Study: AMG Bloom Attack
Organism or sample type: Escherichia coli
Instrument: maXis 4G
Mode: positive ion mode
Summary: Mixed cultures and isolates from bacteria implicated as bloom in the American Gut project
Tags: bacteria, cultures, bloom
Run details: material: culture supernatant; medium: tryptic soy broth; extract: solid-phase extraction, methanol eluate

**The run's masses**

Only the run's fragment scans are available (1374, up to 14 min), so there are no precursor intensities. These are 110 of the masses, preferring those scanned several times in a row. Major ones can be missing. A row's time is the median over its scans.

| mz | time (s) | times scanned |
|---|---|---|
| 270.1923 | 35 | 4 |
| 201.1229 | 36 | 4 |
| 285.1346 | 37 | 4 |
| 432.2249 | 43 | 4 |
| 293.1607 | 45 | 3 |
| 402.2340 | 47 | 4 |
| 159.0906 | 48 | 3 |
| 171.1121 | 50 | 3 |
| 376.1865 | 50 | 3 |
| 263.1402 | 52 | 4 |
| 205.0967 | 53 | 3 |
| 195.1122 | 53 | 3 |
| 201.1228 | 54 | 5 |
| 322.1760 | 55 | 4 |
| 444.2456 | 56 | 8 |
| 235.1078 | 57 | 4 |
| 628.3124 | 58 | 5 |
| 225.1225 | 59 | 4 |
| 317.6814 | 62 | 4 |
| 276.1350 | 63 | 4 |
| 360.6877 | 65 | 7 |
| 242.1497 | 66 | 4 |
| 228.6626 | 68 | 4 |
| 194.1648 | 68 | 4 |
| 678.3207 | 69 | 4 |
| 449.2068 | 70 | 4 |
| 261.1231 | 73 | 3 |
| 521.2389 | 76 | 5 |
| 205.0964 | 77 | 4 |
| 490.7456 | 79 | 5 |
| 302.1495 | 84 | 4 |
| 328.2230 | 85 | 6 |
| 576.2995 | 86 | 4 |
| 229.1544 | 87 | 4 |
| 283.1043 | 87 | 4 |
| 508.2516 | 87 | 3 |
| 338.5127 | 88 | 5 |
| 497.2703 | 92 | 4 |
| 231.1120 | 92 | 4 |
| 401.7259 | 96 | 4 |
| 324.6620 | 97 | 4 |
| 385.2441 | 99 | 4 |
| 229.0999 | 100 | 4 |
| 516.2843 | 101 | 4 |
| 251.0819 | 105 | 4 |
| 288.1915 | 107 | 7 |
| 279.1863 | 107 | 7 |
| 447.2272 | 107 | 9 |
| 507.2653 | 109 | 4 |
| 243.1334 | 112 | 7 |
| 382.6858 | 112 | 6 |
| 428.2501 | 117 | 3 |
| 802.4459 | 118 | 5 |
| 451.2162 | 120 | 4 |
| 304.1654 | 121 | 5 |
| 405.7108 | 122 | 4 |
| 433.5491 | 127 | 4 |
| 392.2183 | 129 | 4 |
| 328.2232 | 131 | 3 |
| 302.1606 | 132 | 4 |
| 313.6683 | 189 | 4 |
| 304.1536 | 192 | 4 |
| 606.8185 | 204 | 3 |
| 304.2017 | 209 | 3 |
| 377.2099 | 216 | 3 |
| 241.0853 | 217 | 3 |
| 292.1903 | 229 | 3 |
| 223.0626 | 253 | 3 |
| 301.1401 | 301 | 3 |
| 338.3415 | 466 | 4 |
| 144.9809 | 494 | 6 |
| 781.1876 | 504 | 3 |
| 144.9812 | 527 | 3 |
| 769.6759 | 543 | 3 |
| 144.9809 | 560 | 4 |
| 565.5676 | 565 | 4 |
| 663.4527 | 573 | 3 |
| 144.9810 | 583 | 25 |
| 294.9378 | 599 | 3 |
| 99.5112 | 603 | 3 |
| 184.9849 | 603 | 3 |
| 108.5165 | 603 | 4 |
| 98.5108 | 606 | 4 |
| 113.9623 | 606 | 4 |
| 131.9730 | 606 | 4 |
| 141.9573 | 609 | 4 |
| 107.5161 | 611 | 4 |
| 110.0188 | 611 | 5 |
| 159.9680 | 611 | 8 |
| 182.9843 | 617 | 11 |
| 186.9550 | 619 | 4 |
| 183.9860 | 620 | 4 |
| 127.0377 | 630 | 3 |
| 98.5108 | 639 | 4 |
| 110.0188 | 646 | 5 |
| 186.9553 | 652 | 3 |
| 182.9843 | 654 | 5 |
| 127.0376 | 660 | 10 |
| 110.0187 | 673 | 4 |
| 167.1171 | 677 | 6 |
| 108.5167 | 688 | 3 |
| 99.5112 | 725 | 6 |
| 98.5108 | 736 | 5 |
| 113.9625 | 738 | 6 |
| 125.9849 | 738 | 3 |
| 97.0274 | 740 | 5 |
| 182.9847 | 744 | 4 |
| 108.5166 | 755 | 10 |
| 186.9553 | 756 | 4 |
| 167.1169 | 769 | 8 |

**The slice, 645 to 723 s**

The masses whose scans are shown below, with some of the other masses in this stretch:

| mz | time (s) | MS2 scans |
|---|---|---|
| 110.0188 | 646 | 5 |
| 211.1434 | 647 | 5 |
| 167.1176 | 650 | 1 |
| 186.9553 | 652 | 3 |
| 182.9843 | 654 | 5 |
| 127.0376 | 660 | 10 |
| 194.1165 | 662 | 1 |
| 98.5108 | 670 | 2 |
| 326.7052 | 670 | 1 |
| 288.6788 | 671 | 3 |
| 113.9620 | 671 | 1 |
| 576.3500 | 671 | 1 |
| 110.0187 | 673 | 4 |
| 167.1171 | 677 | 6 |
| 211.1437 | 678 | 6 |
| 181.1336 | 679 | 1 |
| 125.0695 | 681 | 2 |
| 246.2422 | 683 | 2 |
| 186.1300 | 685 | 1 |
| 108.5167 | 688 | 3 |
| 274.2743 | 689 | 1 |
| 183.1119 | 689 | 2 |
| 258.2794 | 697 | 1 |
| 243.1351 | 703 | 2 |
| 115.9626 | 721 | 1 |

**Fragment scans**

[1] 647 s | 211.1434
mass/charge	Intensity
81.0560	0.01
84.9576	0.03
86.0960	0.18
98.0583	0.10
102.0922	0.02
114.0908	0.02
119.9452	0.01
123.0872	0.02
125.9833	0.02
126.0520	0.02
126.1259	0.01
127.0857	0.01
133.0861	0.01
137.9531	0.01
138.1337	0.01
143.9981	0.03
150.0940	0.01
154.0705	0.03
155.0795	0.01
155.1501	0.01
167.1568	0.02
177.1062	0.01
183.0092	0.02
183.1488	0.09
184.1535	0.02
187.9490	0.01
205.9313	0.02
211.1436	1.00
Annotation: Composition C11H19N2O2+; not identified further. Confidence 0.92.
Peak formulas, by exact mass:
  86.0960 C5H12N+
  98.0583 C5H8NO+
  102.0922 C5H12NO+
  114.0908 C6H12NO+
  126.1259 C8H16N+
  127.0857 C6H11N2O+
  155.0795 C7H11N2O2+
  183.1488 C10H19N2O+
  211.1436 C11H19N2O2+ precursor

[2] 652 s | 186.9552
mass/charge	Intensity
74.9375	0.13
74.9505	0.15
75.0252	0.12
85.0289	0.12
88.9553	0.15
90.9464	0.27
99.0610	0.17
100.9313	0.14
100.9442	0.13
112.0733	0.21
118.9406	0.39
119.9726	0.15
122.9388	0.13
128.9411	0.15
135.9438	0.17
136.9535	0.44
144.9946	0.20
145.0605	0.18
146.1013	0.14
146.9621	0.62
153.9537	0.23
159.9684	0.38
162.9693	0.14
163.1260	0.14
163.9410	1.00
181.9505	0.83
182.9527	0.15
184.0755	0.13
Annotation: Tentative composition C4H5Cl2O4+. This scan alone may not settle the call. Much of the strong signal is not assigned to this ion.

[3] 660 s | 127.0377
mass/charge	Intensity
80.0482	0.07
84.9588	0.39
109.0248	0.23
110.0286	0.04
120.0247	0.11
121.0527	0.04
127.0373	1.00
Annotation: Tentative composition C6H7O3+. This scan alone may not settle the call.

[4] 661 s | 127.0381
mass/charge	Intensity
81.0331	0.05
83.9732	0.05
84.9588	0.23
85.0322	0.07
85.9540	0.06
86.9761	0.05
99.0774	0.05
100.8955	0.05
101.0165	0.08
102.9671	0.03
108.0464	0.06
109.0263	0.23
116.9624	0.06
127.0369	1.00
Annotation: Tentative composition C6H7O3+. This scan alone may not settle the call.

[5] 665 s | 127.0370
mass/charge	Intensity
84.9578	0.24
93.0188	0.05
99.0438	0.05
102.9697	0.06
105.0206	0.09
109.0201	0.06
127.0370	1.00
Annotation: Reads as inorganic or metal-containing ion. This scan alone may not settle the call. Confidence 0.75.

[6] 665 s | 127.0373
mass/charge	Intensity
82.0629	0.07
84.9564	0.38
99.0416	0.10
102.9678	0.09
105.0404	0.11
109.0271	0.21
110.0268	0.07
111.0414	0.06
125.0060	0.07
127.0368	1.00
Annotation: Reads as inorganic or metal-containing ion. This scan alone may not settle the call. Confidence 0.71.

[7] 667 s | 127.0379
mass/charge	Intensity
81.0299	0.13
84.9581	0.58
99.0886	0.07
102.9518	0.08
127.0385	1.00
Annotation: Tentative composition C6H7O3+. This scan alone may not settle the call.

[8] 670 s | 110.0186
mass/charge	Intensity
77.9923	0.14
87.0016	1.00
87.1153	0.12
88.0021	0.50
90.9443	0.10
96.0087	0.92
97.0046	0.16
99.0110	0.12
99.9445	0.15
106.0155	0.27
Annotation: Reads as inorganic or metal-containing ion. This scan alone may not settle the call. Confidence 0.80.

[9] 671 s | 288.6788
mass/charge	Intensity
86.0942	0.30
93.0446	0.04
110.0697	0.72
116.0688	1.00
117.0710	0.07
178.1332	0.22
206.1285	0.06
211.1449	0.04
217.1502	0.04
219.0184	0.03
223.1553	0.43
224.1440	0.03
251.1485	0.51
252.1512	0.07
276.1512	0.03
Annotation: Low-mass fragments fit 86.0942 C5H12N+. Commonly read as 86.0942 (leucine or isoleucine immonium), though other structures fit. Formula: undetermined. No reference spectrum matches.

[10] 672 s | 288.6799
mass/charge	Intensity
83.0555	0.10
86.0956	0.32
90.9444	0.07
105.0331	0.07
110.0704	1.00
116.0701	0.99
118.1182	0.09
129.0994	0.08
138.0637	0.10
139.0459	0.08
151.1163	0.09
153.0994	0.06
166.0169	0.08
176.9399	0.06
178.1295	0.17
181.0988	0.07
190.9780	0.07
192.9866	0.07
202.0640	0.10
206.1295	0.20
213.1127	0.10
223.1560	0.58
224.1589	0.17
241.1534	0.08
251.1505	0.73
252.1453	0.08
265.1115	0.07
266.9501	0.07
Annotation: Low-mass fragments fit 86.0956 C5H12N+. Commonly read as 86.0956 (leucine or isoleucine immonium), though other structures fit. Formula: undetermined. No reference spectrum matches.

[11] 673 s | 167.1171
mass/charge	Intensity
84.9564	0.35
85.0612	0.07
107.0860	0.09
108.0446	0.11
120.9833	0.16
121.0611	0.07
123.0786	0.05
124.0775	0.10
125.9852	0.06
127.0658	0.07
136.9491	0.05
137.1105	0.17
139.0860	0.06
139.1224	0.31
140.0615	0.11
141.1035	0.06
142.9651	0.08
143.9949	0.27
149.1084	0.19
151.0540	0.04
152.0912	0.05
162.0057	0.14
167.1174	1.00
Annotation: Tentative composition C9H15N2O+. This scan alone may not settle the call.

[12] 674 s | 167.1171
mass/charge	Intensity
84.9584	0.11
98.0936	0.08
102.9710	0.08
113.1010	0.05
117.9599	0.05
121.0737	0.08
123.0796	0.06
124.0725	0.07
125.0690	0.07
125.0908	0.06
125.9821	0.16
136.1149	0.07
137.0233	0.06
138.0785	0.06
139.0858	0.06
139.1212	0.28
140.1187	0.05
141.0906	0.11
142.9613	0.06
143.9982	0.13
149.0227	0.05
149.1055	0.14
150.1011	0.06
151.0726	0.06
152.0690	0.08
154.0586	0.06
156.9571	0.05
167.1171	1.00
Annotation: Tentative composition C9H15N2O+. This scan alone may not settle the call.

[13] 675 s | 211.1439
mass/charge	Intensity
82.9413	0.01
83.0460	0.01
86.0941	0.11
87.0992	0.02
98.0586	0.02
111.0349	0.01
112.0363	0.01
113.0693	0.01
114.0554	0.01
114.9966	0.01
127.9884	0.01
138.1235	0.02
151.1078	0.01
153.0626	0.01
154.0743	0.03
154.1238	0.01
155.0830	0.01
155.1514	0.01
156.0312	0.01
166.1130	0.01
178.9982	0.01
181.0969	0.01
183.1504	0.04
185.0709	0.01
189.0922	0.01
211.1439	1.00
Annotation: Composition C11H19N2O2+; not identified further.

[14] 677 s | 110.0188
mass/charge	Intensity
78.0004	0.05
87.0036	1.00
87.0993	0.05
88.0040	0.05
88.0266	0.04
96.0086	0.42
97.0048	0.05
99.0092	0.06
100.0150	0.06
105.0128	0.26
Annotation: Reads as inorganic or metal-containing ion. This scan alone may not settle the call. Confidence 0.80.

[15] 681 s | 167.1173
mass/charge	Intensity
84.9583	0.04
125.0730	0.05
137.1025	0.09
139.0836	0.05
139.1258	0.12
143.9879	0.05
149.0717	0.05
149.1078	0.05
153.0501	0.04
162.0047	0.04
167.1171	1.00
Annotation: Tentative composition C9H15N2O+. This scan alone may not settle the call.

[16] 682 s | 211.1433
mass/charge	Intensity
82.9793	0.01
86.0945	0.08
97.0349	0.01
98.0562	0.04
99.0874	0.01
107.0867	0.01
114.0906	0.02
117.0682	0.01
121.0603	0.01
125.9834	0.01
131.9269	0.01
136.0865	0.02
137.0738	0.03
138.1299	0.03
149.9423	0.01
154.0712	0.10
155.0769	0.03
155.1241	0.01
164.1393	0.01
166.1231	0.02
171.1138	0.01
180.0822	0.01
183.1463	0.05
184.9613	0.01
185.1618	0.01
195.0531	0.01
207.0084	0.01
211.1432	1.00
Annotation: [M+H]+ of C11H18N2O2; a weak lead is Cyclo(proline-leucine), CC(C)CC1NC(=O)C2CCCN2C1=O or something close to it. Confidence 0.58.
Peak formulas, by exact mass:
  86.0945 C5H12N+
  114.0906 C6H12NO+
  117.0682 C9H9+
  166.1231 C10H16NO+
  183.1463 C10H19N2O+
  211.1432 C11H19N2O2+ precursor

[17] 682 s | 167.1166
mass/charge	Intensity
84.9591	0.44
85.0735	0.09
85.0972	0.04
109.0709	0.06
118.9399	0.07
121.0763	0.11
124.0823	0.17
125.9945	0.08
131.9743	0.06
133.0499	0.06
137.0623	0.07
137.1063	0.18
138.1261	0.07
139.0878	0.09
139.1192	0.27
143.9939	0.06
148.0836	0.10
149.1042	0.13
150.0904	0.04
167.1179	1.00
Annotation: Tentative composition C9H15N2O+. This scan alone may not settle the call.

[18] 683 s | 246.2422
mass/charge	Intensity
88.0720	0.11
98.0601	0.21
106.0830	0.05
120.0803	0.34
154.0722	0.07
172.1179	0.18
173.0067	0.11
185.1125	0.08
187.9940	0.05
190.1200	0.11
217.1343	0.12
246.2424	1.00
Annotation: Tentative composition C14H32NO2+. This scan alone may not settle the call.

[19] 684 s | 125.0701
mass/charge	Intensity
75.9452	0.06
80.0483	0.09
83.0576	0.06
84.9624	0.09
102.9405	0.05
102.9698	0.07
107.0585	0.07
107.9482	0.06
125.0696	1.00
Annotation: Tentative composition C6H9N2O+. This scan alone may not settle the call.

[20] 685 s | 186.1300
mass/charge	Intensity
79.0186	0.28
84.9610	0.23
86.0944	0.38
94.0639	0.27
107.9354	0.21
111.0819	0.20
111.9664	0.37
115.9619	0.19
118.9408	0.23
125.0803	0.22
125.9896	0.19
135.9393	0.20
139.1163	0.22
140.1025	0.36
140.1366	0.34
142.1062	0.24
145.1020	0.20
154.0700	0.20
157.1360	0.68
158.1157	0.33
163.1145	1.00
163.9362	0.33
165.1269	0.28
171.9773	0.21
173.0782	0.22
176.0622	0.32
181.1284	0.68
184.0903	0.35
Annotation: Low-mass fragments fit 142.1062 C5H12N5+, 86.0944 C5H12N+. Commonly read as 86.0944 (leucine or isoleucine immonium), though other structures fit. Formula: undetermined. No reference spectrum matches.

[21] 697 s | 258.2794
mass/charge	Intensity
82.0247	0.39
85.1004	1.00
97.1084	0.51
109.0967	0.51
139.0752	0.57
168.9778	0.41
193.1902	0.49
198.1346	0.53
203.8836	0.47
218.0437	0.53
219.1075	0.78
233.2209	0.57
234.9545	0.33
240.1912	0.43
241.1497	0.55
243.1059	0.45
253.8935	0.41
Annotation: Tentative composition C16H36NO+. This scan alone may not settle the call.

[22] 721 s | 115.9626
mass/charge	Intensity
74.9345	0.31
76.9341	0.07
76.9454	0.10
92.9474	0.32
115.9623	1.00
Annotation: Reads as inorganic or metal-containing ion. Confidence 0.80.

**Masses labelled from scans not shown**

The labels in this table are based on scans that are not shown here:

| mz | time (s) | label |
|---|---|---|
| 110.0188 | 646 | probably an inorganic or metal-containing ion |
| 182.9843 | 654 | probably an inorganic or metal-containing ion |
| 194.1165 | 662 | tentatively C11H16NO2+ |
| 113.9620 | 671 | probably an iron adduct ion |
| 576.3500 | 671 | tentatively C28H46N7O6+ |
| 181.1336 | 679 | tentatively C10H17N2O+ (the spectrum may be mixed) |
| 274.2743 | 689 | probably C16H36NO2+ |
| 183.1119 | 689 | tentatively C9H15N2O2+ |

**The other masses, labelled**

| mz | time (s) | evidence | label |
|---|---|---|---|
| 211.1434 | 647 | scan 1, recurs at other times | C11H19N2O2+ (perhaps background, or a peak's tail) |
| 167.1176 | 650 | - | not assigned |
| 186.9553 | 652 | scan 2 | tentatively C4H5Cl2O4+ (the spectrum may be mixed) |
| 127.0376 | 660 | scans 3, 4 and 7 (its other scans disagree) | tentatively C6H7O3+ |
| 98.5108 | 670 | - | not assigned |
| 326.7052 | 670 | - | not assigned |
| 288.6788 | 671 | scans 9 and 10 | not assigned |
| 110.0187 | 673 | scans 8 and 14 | probably an inorganic or metal-containing ion |
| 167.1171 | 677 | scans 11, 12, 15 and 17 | tentatively C9H15N2O+ |
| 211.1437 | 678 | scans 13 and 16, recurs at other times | tentatively Cyclo(proline-leucine) or an isomer, C11H18N2O2 [M+H]+ (perhaps background, or a peak's tail) |
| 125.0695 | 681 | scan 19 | tentatively C6H9N2O+ |
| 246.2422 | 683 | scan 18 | tentatively C14H32NO2+ |
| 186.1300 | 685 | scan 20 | not assigned |
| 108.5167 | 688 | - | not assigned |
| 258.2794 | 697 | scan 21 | tentatively C16H36NO+ |
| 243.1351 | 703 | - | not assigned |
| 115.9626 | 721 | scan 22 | probably an inorganic or metal-containing ion |